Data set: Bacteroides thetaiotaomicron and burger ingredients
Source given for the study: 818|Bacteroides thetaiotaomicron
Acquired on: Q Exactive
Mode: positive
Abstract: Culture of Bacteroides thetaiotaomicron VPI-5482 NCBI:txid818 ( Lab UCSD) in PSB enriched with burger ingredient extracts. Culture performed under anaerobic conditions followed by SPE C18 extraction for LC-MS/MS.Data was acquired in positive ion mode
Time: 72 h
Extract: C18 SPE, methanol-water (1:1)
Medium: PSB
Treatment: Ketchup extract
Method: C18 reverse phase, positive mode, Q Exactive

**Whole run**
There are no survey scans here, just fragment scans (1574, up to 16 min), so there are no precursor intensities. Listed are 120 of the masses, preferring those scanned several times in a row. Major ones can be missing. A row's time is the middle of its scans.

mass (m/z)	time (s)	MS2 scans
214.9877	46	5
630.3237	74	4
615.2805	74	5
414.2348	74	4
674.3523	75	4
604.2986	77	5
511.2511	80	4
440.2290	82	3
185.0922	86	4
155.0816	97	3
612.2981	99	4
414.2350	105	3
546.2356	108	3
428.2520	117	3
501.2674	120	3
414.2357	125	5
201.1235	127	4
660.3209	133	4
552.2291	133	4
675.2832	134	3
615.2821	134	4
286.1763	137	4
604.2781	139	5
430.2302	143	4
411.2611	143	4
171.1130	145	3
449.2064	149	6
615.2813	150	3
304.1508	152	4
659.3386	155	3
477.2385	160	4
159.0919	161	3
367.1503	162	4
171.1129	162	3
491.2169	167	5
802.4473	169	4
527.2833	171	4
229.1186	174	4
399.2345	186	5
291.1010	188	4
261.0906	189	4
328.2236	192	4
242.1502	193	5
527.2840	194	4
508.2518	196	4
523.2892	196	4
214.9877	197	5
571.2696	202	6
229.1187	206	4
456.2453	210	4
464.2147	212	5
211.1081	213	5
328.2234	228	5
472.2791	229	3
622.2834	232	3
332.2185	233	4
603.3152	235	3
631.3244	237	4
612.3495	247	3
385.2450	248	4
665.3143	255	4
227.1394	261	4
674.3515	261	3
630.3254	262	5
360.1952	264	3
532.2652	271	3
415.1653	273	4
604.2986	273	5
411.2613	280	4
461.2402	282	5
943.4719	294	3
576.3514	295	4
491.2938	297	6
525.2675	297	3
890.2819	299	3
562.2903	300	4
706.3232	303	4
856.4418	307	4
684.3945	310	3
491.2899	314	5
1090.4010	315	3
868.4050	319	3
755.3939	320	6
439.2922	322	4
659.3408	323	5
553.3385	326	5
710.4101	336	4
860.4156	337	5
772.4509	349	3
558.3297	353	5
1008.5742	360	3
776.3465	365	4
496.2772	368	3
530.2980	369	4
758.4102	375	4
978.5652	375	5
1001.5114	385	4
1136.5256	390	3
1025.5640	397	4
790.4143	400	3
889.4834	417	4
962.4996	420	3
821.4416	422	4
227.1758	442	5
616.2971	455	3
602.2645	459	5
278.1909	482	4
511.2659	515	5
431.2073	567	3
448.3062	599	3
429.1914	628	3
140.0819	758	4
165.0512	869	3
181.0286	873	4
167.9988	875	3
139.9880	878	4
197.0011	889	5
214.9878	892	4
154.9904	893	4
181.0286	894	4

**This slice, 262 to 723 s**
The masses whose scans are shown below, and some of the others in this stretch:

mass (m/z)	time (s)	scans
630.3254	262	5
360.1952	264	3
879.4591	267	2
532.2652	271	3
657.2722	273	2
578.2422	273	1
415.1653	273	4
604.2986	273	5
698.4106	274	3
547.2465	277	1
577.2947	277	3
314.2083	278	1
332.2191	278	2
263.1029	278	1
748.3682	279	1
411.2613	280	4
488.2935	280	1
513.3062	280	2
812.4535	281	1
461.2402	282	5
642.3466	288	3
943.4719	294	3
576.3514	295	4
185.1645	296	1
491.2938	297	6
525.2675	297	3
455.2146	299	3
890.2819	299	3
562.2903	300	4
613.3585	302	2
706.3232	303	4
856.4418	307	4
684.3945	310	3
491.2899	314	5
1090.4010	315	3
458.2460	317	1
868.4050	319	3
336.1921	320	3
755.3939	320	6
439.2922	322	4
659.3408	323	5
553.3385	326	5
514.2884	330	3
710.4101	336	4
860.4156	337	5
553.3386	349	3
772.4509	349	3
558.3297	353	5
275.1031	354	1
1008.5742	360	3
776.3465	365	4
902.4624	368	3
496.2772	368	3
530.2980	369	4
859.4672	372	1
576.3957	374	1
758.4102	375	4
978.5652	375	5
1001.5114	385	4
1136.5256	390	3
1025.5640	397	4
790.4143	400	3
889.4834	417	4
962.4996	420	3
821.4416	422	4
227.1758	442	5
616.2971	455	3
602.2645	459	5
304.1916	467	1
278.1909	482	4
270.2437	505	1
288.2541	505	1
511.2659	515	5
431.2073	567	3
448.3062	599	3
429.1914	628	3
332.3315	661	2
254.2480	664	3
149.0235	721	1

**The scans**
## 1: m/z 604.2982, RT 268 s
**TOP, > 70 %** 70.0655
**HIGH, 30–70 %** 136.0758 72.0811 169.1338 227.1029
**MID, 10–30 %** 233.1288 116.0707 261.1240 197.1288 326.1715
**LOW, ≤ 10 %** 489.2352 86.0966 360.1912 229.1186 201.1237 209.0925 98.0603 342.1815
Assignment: Tentatively beta-casochemotide-1, CC(C)C(NC(=O)C1CCCN1C(=O)C(N)Cc1ccc(O)cc1)C(=O)NC(CCC(=O)O)C(=O)N1CCCC1C(=O)O or a related isomer (C29H41N5O9, [M+H]+). Confidence 0.53. Likely class: Polypeptides.
Peak assignments:
  70.0655 C4H8N+
  72.0811 C4H10N+
  86.0966 C5H12N+
  116.0707 C5H10NO2+
  136.0758 C8H10NO+
  169.1338 C9H17N2O+
  197.1288 C10H17N2O2+
  201.1237 C9H17N2O3+
  227.1029 C10H15N2O4+
  229.1186 C10H17N2O4+
  233.1288 C13H17N2O2+
  261.1240 C14H17N2O3+
  326.1715 C15H24N3O5+
  360.1912 C19H26N3O4+
  489.2352 C24H33N4O7+
Structure candidates for C29H41N5O9 [M+H]+, most likely first:
  beta-casochemotide-1, CC(C)C(NC(=O)C1CCCN1C(=O)C(N)Cc1ccc(O)cc1)C(=O)NC(CCC(=O)O)C(=O)N1CCCC1C(=O)O (0.49)
  not listed (0.51)

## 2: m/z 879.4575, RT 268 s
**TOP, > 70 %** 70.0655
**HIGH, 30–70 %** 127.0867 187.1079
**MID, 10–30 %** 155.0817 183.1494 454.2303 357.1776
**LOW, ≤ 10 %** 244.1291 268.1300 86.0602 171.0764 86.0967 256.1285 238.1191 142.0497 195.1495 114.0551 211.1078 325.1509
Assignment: Tentative composition C39H63N10O13+. Confidence 0.66.
Peak assignments:
  70.0655 C4H8N+
  86.0602 C4H8NO+
  86.0967 C5H12N+
  127.0867 C6H11N2O+
  155.0817 C7H11N2O2+
  171.0764 C7H11N2O3+
  183.1494 C10H19N2O+
  187.1079 C8H15N2O3+
  238.1191 C11H16N3O3+
  244.1291 C10H18N3O4+
  256.1285 C11H18N3O4+

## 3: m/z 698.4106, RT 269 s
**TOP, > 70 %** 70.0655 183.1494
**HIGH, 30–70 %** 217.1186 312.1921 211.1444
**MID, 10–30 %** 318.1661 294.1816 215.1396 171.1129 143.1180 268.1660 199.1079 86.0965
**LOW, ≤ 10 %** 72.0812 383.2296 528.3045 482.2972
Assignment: Likely formula C32H55N7O10 ([M+H]+, ion C32H56N7O10+). Confidence 0.84.
Peak assignments:
  70.0655 C4H8N+
  72.0812 C4H10N+
  86.0965 C5H12N+
  143.1180 C7H15N2O+
  171.1129 C8H15N2O2+
  183.1494 C10H19N2O+
  199.1079 C9H15N2O3+
  211.1444 C11H19N2O2+
  215.1396 C10H19N2O3+
  217.1186 C9H17N2O4+
  268.1660 C13H22N3O3+
  294.1816 C15H24N3O3+
  318.1661 C13H24N3O6+
  383.2296 C18H31N4O5+
  528.3045 C24H42N5O8+

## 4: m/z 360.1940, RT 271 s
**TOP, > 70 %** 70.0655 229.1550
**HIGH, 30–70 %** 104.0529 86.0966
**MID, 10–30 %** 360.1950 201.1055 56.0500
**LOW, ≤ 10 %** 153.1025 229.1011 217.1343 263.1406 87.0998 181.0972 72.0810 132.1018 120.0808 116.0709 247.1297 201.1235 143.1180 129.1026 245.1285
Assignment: Ion formula C16H30N3O4S+; adduct and structure open. May be an in-source fragment. Confidence 0.90.
Peak assignments:
  56.0500 C3H6N+
  70.0655 C4H8N+
  72.0810 C4H10N+
  86.0966 C5H12N+
  104.0529 C4H10NS+
  120.0808 C8H10N+
  132.1018 C6H14NO2+
  153.1025 C8H13N2O+
  181.0972 C9H13N2O2+
  201.1055 C9H17N2OS+
  217.1343 C13H17N2O+
  229.1011 C10H17N2O2S+
  229.1550 C11H21N2O3+
  360.1950 C16H30N3O4S+ precursor

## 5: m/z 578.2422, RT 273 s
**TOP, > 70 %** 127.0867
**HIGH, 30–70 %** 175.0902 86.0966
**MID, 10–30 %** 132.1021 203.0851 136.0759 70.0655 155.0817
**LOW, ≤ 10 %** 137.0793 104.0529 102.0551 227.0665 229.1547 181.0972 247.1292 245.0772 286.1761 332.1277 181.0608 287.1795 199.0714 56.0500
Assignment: Small ions: 155.0817 C7H11N2O2+, 136.0759 C8H10NO+, 132.1021 C6H14NO2+, 127.0867 C6H11N2O+, 102.0551 C4H8NO2+, 86.0966 C5H12N+, 70.0655 C4H8N+. Possible markers: 136.0759 (tyrosine immonium), 86.0966 (leucine or isoleucine immonium), 70.0655 (proline immonium).

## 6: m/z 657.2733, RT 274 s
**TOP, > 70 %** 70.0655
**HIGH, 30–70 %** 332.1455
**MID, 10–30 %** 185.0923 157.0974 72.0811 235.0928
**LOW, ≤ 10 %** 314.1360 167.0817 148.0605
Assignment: Tentative composition C27H41N6O13+. Confidence 0.52.
Peak assignments:
  70.0655 C4H8N+
  72.0811 C4H10N+
  157.0974 C7H13N2O2+
  167.0817 C8H11N2O2+
  185.0923 C8H13N2O3+
  235.0928 C8H15N2O6+
  332.1455 C13H22N3O7+

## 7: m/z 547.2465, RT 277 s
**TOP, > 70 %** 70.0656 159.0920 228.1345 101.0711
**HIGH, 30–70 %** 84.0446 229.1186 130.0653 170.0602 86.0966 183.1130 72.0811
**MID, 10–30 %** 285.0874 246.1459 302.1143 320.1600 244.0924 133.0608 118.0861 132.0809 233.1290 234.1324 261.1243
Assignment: Tentative composition C23H36N6NaO8+. This ion alone may not settle the call. Confidence 0.60.
Peak assignments:
  70.0656 C4H8N+
  72.0811 C4H10N+
  84.0446 C4H6NO+
  86.0966 C5H12N+
  101.0711 C4H9N2O+
  118.0861 C5H12NO2+
  130.0653 C9H8N+
  132.0809 C9H10N+
  133.0608 C4H9N2O3+
  159.0920 C10H11N2+
  170.0602 C11H8NO+
  183.1130 C9H15N2O2+
  228.1345 C10H18N3O3+
  229.1186 C10H17N2O4+
  233.1290 C13H17N2O2+
  234.1324 C9H17N5NaO+
  244.0924 C9H14N3O5+
  302.1143 C15H16N3O4+
  320.1600 C16H22N3O4+

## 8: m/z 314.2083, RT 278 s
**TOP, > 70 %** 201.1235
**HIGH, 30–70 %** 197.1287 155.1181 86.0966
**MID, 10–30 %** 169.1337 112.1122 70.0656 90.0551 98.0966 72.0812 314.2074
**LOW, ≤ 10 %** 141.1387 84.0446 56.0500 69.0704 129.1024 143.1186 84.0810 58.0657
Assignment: Likely formula C15H27N3O4 ([M+H]+, ion C15H28N3O4+). Confidence 0.77. Likely class: Carboxylic acids and derivatives.
Peak assignments:
  56.0500 C3H6N+
  69.0704 C5H9+
  70.0656 C4H8N+
  72.0812 C4H10N+
  84.0446 C4H6NO+
  86.0966 C5H12N+
  90.0551 C3H8NO2+
  98.0966 C6H12N+
  112.1122 C7H14N+
  129.1024 C6H13N2O+
  141.1387 C8H17N2+
  155.1181 C8H15N2O+
  169.1337 C9H17N2O+
  197.1287 C10H17N2O2+
  201.1235 C9H17N2O3+
  314.2074 C15H28N3O4+ precursor

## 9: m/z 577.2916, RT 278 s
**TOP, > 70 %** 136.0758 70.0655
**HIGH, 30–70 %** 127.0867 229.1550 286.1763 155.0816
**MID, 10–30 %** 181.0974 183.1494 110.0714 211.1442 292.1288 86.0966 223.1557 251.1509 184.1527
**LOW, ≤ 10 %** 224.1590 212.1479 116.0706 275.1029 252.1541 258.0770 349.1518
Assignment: Small ions: 155.0816 C7H11N2O2+, 136.0758 C8H10NO+, 127.0867 C6H11N2O+, 116.0706 C5H10NO2+, 110.0714 C5H8N3+, 86.0966 C5H12N+, 70.0655 C4H8N+. Possible markers: 136.0758 (tyrosine immonium), 110.0714 (histidine immonium), 70.0655 (proline immonium).

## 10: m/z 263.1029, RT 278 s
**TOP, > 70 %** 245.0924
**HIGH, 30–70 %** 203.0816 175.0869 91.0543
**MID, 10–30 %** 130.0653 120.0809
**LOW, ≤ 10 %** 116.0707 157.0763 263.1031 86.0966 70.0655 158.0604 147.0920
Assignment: Tentatively O=C(O)CC1NC(=O)C(Cc2ccccc2)NC1=O or a related isomer (C13H14N2O4, [M+H]+). Confidence 0.66. Likely class: Carboxylic acids and derivatives.
Peak assignments:
  70.0655 C4H8N+
  91.0543 C7H7+
  116.0707 C5H10NO2+
  120.0809 C8H10N+
  130.0653 C9H8N+
  157.0763 C10H9N2+
  158.0604 C10H8NO+
  175.0869 C10H11N2O+ (C3H4O3 lost)
  203.0816 C11H11N2O2+ (C2H4O2 lost)
  245.0924 C13H13N2O3+ (H2O lost)
  263.1031 C13H15N2O4+ precursor

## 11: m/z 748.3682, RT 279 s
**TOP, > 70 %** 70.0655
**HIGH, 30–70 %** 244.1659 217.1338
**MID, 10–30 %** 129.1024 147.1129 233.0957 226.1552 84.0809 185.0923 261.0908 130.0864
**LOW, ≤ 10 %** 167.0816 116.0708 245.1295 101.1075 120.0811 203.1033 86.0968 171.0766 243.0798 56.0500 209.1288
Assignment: [M+H]+ of C35H53N7O9S; probably CSCCC(NC(=O)C(N)CCC(=O)O)C(=O)N1CCCC1C(=O)NC(Cc1ccccc1)C(=O)N1CCCC1C(=O)NC(CCCCN)C(=O)O or a near isomer. Confidence 0.78. Likely class: Polypeptides.
Peak assignments:
  70.0655 C4H8N+
  84.0809 C5H10N+
  86.0968 C5H12N+
  101.1075 C5H13N2+
  116.0708 C5H10NO2+
  120.0811 C8H10N+
  129.1024 C6H13N2O+
  130.0864 C6H12NO2+
  147.1129 C6H15N2O2+
  167.0816 C8H11N2O2+
  171.0766 C7H11N2O3+
  185.0923 C8H13N2O3+
  217.1338 C13H17N2O+
  226.1552 C11H20N3O2+
  244.1659 C11H22N3O3+
  245.1295 C14H17N2O2+

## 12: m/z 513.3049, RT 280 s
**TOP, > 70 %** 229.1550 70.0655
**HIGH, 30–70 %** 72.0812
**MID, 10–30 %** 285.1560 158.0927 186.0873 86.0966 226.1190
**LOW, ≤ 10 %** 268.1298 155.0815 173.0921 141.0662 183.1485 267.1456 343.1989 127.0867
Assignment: Tentative composition C23H41N6O7+. Confidence 0.59.
Peak assignments:
  70.0655 C4H8N+
  72.0812 C4H10N+
  86.0966 C5H12N+
  141.0662 C6H9N2O2+
  155.0815 C7H11N2O2+
  158.0927 C6H12N3O2+
  173.0921 C7H13N2O3+
  186.0873 C7H12N3O3+
  226.1190 C10H16N3O3+
  229.1550 C11H21N2O3+
  268.1298 C12H18N3O4+
  285.1560 C12H21N4O4+

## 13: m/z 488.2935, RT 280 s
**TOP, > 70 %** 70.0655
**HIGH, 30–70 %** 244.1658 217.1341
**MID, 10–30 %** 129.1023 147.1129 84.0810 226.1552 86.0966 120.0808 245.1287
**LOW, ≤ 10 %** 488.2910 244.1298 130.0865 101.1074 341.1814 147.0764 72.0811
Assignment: Small ions: 147.1129 C6H15N2O2+, 130.0865 C6H12NO2+, 129.1023 C6H13N2O+, 120.0808 C8H10N+, 86.0966 C5H12N+, 84.0810 C5H10N+, 70.0655 C4H8N+. Possible markers: 84.0810 (lysine or pipecolate immonium), 70.0655 (proline immonium).

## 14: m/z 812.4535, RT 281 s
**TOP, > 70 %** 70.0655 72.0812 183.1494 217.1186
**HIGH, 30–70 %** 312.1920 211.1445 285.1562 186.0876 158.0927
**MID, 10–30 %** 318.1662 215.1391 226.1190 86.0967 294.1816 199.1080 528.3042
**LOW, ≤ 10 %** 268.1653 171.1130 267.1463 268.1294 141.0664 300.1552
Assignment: Tentative composition C36H62N9O12+. Confidence 0.74.
Peak assignments:
  70.0655 C4H8N+
  72.0812 C4H10N+
  86.0967 C5H12N+
  141.0664 C6H9N2O2+
  158.0927 C6H12N3O2+
  171.1130 C8H15N2O2+
  183.1494 C10H19N2O+
  186.0876 C7H12N3O3+
  199.1080 C9H15N2O3+
  211.1445 C11H19N2O2+
  215.1391 C10H19N2O3+
  217.1186 C9H17N2O4+
  226.1190 C10H16N3O3+
  267.1463 C12H19N4O3+
  268.1294 C12H18N3O4+
  268.1653 C13H22N3O3+
  294.1816 C15H24N3O3+
  300.1552 C13H22N3O5+
  318.1662 C13H24N3O6+

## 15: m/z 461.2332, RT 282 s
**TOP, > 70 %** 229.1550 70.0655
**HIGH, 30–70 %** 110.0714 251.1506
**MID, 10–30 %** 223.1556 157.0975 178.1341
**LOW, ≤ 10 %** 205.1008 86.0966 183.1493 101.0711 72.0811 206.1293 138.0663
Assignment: Small ions: 157.0975 C7H13N2O2+, 110.0714 C5H8N3+, 86.0966 C5H12N+, 70.0655 C4H8N+. Possible markers: 110.0714 (histidine immonium), 70.0655 (proline immonium). Formula candidates: C22H33N6O3S+ 0.19.

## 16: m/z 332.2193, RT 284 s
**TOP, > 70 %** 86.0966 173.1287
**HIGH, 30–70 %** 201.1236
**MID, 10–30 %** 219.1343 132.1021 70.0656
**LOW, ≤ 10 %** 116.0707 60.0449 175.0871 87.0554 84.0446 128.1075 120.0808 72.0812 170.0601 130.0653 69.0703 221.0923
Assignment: Likely formula C15H29N3O5 ([M+H]+, ion C15H30N3O5+). Confidence 0.99.
Peak assignments:
  60.0449 C2H6NO+
  70.0656 C4H8N+
  84.0446 C4H6NO+
  86.0966 C5H12N+
  87.0554 C3H7N2O+
  116.0707 C5H10NO2+
  128.1075 C7H14NO+
  132.1021 C6H14NO2+
  173.1287 C8H17N2O2+
  175.0871 C10H11N2O+
  201.1236 C9H17N2O3+
  219.1343 C9H19N2O4+
Structure candidates for C15H29N3O5 [M+H]+, most likely first:
  Ile-Ser-Ile, CCC(C)C(N)C(=O)NC(CO)C(=O)NC(C(=O)O)C(C)CC (0.11)
  Leu-Ser-Leu, CC(C)CC(N)C(=O)NC(CO)C(=O)NC(CC(C)C)C(=O)O (0.06)
  Ile-Ser-Leu, CCC(C)C(N)C(=O)NC(CO)C(=O)NC(CC(C)C)C(=O)O (0.04)
  Leu-Ser-Ile, CCC(C)C(NC(=O)C(CO)NC(=O)C(N)CC(C)C)C(=O)O (0.04)
  not listed (0.75)

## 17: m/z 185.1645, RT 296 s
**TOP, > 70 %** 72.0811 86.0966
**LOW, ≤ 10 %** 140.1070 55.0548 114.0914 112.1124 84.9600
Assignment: Ion formula C10H21N2O+; adduct and structure open. Confidence 1.00. Likely class: Carboxylic acids and derivatives.
Peak assignments:
  55.0548 C4H7+
  72.0811 C4H10N+
  86.0966 C5H12N+ (C5H9NO lost)
  112.1124 C7H14N+ (C3H7NO lost)
  114.0914 C6H12NO+ (C4H9N lost)
  140.1070 C8H14NO+ (C2H7N lost)

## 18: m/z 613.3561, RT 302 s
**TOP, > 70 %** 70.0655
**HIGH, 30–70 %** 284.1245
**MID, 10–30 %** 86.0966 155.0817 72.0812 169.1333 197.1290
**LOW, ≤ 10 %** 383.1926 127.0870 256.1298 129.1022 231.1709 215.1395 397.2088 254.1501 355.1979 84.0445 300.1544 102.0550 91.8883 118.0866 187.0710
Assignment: Likely formula C28H48N6O9 ([M+H]+, ion C28H49N6O9+). Confidence 0.96.
Peak assignments:
  70.0655 C4H8N+
  72.0812 C4H10N+
  84.0445 C4H6NO+
  86.0966 C5H12N+
  127.0870 C6H11N2O+
  129.1022 C6H13N2O+
  155.0817 C7H11N2O2+
  169.1333 C9H17N2O+
  197.1290 C10H17N2O2+
  215.1395 C10H19N2O3+
  231.1709 C11H23N2O3+
  254.1501 C12H20N3O3+
  256.1298 C11H18N3O4+
  284.1245 C12H18N3O5+
  383.1926 C17H27N4O6+
  397.2088 C18H29N4O6+

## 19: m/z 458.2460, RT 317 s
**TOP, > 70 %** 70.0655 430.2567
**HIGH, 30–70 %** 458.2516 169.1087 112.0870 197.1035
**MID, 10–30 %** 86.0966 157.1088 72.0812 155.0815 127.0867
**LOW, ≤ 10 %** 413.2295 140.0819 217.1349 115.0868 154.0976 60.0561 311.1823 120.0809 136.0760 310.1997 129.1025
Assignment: Small ions: 169.1087 C7H13N4O+, 157.1088 C6H13N4O+, 155.0815 C7H11N2O2+, 154.0976 C7H12N3O+, 140.0819 C6H10N3O+, 136.0760 C8H10NO+, 127.0867 C6H11N2O+, 120.0809 C8H10N+, 115.0868 C5H11N2O+, 112.0870 C5H10N3+, 86.0966 C5H12N+, 72.0812 C4H10N+, 70.0655 C4H8N+. Possible markers: 86.0966 (leucine or isoleucine immonium), 70.0655 (proline immonium).

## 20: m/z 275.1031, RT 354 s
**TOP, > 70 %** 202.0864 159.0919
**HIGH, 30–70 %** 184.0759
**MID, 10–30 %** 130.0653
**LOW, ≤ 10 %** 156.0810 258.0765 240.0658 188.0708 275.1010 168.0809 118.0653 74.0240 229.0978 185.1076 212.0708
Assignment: C14H15N2O4+ fits the precursor's mass; [M+H]+ of C14H14N2O4. Structure not assigned.
Peak assignments:
  74.0240 C2H4NO2+
  118.0653 C8H8N+
  130.0653 C9H8N+
  156.0810 C11H10N+
  159.0919 C10H11N2+
  168.0809 C12H10N+
  184.0759 C12H10NO+ (C2H5NO3 lost)
  188.0708 C11H10NO2+ (C3H5NO2 lost)
  202.0864 C12H12NO2+ (C2H3NO2 lost)
  240.0658 C14H10NO3+ (H2O + NH3 lost)
  258.0765 C14H12NO4+ (NH3 lost)
  275.1010 C14H15N2O4+ precursor

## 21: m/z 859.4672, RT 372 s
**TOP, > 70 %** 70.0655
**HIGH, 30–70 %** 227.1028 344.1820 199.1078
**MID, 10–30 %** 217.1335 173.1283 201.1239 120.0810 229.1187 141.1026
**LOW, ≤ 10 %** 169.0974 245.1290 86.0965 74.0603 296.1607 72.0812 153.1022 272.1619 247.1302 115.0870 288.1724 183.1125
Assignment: Small ions: 169.0974 C8H13N2O2+, 141.1026 C7H13N2O+, 120.0810 C8H10N+, 86.0965 C5H12N+, 74.0603 C3H8NO+, 70.0655 C4H8N+. Possible markers: 70.0655 (proline immonium).

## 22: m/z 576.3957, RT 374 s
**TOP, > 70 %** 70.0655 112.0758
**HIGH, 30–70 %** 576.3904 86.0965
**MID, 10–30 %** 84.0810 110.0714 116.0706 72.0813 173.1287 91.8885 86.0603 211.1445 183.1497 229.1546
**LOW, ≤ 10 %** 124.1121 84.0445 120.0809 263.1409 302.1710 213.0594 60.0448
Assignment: Small ions: 173.1287 C8H17N2O2+, 124.1121 C8H14N+, 120.0809 C8H10N+, 116.0706 C5H10NO2+, 112.0758 C6H10NO+, 110.0714 C5H8N3+, 86.0965 C5H12N+, 86.0603 C4H8NO+, 84.0810 C5H10N+, 84.0445 C4H6NO+, 72.0813 C4H10N+, 70.0655 C4H8N+. Possible markers: 110.0714 (histidine immonium), 86.0965 (leucine or isoleucine immonium), 84.0810 (lysine or pipecolate immonium).

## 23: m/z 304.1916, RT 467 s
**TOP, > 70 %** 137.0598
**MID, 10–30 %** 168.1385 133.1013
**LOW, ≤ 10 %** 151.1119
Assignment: Ion formula C18H26NO3+; adduct and structure open. Confidence 1.00.
Peak assignments:
  133.1013 C10H13+
  137.0598 C8H9O2+
  151.1119 C10H15O+
  168.1385 C10H18NO+

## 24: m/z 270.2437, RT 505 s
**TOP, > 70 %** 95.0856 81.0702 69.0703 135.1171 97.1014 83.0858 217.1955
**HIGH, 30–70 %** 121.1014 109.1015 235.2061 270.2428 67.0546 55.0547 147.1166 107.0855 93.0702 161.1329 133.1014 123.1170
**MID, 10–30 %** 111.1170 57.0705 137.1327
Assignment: Ion formula C16H32NO2+; adduct and structure open. Confidence 0.99.
Peak assignments:
  55.0547 C4H7+
  57.0705 C4H9+
  67.0546 C5H7+
  69.0703 C5H9+
  81.0702 C6H9+
  83.0858 C6H11+
  93.0702 C7H9+
  95.0856 C7H11+
  97.1014 C7H13+
  107.0855 C8H11+
  109.1015 C8H13+
  111.1170 C8H15+
  121.1014 C9H13+
  123.1170 C9H15+
  133.1014 C10H13+
  135.1171 C10H15+
  137.1327 C10H17+
  147.1166 C11H15+
  217.1955 C16H25+ (2 H2O + NH3 lost)
  235.2061 C16H27O+ (H2O + NH3 lost)
  270.2428 C16H32NO2+ precursor

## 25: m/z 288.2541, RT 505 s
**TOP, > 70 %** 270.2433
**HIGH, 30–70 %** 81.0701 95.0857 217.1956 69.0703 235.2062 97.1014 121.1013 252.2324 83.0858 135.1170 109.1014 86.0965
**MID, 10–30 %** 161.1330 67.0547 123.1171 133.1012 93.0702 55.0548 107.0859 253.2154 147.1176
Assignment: Ion formula C16H34NO3+; adduct and structure open. Confidence 0.97.
Peak assignments:
  55.0548 C4H7+
  67.0547 C5H7+
  69.0703 C5H9+
  81.0701 C6H9+
  83.0858 C6H11+
  93.0702 C7H9+
  95.0857 C7H11+
  97.1014 C7H13+
  107.0859 C8H11+
  109.1014 C8H13+
  121.1013 C9H13+
  123.1171 C9H15+
  133.1012 C10H13+
  135.1170 C10H15+
  147.1176 C11H15+
  217.1956 C16H25+
  235.2062 C16H27O+ (2 H2O + NH3 lost)
  252.2324 C16H30NO+ (2 H2O lost)
  253.2154 C16H29O2+ (H2O + NH3 lost)
  270.2433 C16H32NO2+ (H2O lost)

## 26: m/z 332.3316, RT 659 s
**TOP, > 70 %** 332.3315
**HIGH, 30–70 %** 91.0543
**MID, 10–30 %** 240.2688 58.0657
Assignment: Ion formula C23H42N+; adduct and structure open. Confidence 1.00. Likely class: Benzene and substituted derivatives.
Peak assignments:
  58.0657 C3H8N+
  91.0543 C7H7+
  240.2688 C16H34N+ (C7H8 lost)
  332.3315 C23H42N+ precursor

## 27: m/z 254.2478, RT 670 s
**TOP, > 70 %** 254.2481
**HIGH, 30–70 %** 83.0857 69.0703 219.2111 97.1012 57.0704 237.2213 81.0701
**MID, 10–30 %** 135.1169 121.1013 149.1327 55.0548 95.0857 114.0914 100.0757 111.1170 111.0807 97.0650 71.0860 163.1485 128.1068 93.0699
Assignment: Likely formula C16H31NO ([M+H]+, ion C16H32NO+). Confidence 0.75. Likely class: Fatty Acyls.
Peak assignments:
  55.0548 C4H7+
  57.0704 C4H9+
  69.0703 C5H9+
  71.0860 C5H11+
  81.0701 C6H9+
  83.0857 C6H11+
  93.0699 C7H9+
  95.0857 C7H11+
  97.0650 C6H9O+
  97.1012 C7H13+
  100.0757 C5H10NO+
  111.0807 C7H11O+
  111.1170 C8H15+
  114.0914 C6H12NO+
  121.1013 C9H13+
  128.1068 C7H14NO+
  135.1169 C10H15+
  219.2111 C16H27+ (H2O + NH3 lost)
  237.2213 C16H29O+ (NH3 lost)
  254.2481 C16H32NO+ precursor

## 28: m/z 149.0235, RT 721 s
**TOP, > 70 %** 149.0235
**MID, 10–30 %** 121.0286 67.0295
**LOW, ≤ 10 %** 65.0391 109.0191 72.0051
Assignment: Ion formula C8H5O3+; adduct and structure open. Confidence 0.99.
Peak assignments:
  65.0391 C5H5+ (C3O3 lost)
  121.0286 C7H5O2+ (CO lost)
  149.0235 C8H5O3+ precursor

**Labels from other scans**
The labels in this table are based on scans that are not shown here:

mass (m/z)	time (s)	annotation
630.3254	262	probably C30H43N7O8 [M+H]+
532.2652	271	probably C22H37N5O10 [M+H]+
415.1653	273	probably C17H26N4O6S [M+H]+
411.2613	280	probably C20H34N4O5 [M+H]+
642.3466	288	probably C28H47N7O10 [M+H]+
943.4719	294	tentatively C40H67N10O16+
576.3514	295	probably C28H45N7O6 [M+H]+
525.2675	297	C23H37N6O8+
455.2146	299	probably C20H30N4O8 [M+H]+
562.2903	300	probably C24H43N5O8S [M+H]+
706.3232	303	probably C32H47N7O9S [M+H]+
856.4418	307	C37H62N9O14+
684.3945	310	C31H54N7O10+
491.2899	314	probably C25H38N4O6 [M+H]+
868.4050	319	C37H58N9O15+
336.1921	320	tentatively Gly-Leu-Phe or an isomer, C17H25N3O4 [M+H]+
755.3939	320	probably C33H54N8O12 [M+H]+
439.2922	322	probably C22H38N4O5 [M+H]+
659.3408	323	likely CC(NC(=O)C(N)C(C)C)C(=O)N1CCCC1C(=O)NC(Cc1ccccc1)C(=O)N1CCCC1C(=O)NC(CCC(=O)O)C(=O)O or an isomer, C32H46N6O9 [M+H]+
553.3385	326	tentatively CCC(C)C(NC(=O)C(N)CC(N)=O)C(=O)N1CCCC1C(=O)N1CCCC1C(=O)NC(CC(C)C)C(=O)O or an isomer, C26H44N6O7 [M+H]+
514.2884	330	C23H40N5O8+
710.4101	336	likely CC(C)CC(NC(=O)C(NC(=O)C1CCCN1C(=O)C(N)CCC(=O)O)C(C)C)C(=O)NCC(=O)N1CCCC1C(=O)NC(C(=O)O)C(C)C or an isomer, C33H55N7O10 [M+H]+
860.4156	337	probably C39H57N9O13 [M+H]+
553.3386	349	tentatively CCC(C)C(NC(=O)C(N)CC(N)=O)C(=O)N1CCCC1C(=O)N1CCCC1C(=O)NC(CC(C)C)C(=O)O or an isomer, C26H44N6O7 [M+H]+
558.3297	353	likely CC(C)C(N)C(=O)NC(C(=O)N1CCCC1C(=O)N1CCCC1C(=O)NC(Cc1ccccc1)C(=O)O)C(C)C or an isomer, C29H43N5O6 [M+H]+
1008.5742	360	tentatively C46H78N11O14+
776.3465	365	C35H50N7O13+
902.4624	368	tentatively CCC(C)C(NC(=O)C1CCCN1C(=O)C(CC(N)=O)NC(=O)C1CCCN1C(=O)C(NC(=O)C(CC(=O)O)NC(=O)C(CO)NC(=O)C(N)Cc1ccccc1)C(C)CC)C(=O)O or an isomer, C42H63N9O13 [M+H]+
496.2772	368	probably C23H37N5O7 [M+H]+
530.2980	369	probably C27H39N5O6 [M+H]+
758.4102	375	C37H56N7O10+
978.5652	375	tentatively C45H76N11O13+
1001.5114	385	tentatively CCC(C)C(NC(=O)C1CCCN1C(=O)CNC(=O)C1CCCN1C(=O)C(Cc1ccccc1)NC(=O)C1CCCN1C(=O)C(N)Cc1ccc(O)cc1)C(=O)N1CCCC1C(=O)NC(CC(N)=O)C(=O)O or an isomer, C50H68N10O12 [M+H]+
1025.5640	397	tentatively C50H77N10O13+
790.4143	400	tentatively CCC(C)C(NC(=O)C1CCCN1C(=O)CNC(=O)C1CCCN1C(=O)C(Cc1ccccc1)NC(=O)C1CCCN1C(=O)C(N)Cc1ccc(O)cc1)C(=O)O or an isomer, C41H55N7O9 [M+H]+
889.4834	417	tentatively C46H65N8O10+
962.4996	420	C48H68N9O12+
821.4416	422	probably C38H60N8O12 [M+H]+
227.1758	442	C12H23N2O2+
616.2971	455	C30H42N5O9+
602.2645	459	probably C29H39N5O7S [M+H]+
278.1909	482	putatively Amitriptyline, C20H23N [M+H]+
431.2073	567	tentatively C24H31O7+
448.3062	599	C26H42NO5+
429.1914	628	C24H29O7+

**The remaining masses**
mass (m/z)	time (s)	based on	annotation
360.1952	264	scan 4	C16H30N3O4S+
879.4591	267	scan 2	tentatively C39H63N10O13+
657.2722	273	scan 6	tentatively C27H41N6O13+
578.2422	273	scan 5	not assigned
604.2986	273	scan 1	tentatively beta-casochemotide-1 or an isomer, C29H41N5O9 [M+H]+
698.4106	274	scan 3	probably C32H55N7O10 [M+H]+
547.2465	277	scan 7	tentatively C23H36N6NaO8+
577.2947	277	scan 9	not assigned
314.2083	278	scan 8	probably C15H27N3O4 [M+H]+
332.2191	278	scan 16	probably C15H29N3O5 [M+H]+
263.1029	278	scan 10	tentatively O=C(O)CC1NC(=O)C(Cc2ccccc2)NC1=O or an isomer, C13H14N2O4 [M+H]+
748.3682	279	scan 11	likely CSCCC(NC(=O)C(N)CCC(=O)O)C(=O)N1CCCC1C(=O)NC(Cc1ccccc1)C(=O)N1CCCC1C(=O)NC(CCCCN)C(=O)O or an isomer, C35H53N7O9S [M+H]+
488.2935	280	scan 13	not assigned
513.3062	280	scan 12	tentatively C23H41N6O7+
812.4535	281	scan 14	tentatively C36H62N9O12+
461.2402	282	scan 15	not assigned
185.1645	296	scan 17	C10H21N2O+
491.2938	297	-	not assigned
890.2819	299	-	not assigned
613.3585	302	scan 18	probably C28H48N6O9 [M+H]+
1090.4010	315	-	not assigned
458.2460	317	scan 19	not assigned
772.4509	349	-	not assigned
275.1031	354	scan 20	probably C14H14N2O4 [M+H]+
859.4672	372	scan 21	not assigned
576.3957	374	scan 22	not assigned
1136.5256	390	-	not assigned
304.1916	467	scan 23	C18H26NO3+
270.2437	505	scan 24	C16H32NO2+
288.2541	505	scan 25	C16H34NO3+
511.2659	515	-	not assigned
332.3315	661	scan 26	C23H42N+
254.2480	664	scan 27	probably C16H31NO [M+H]+
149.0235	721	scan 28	C8H5O3+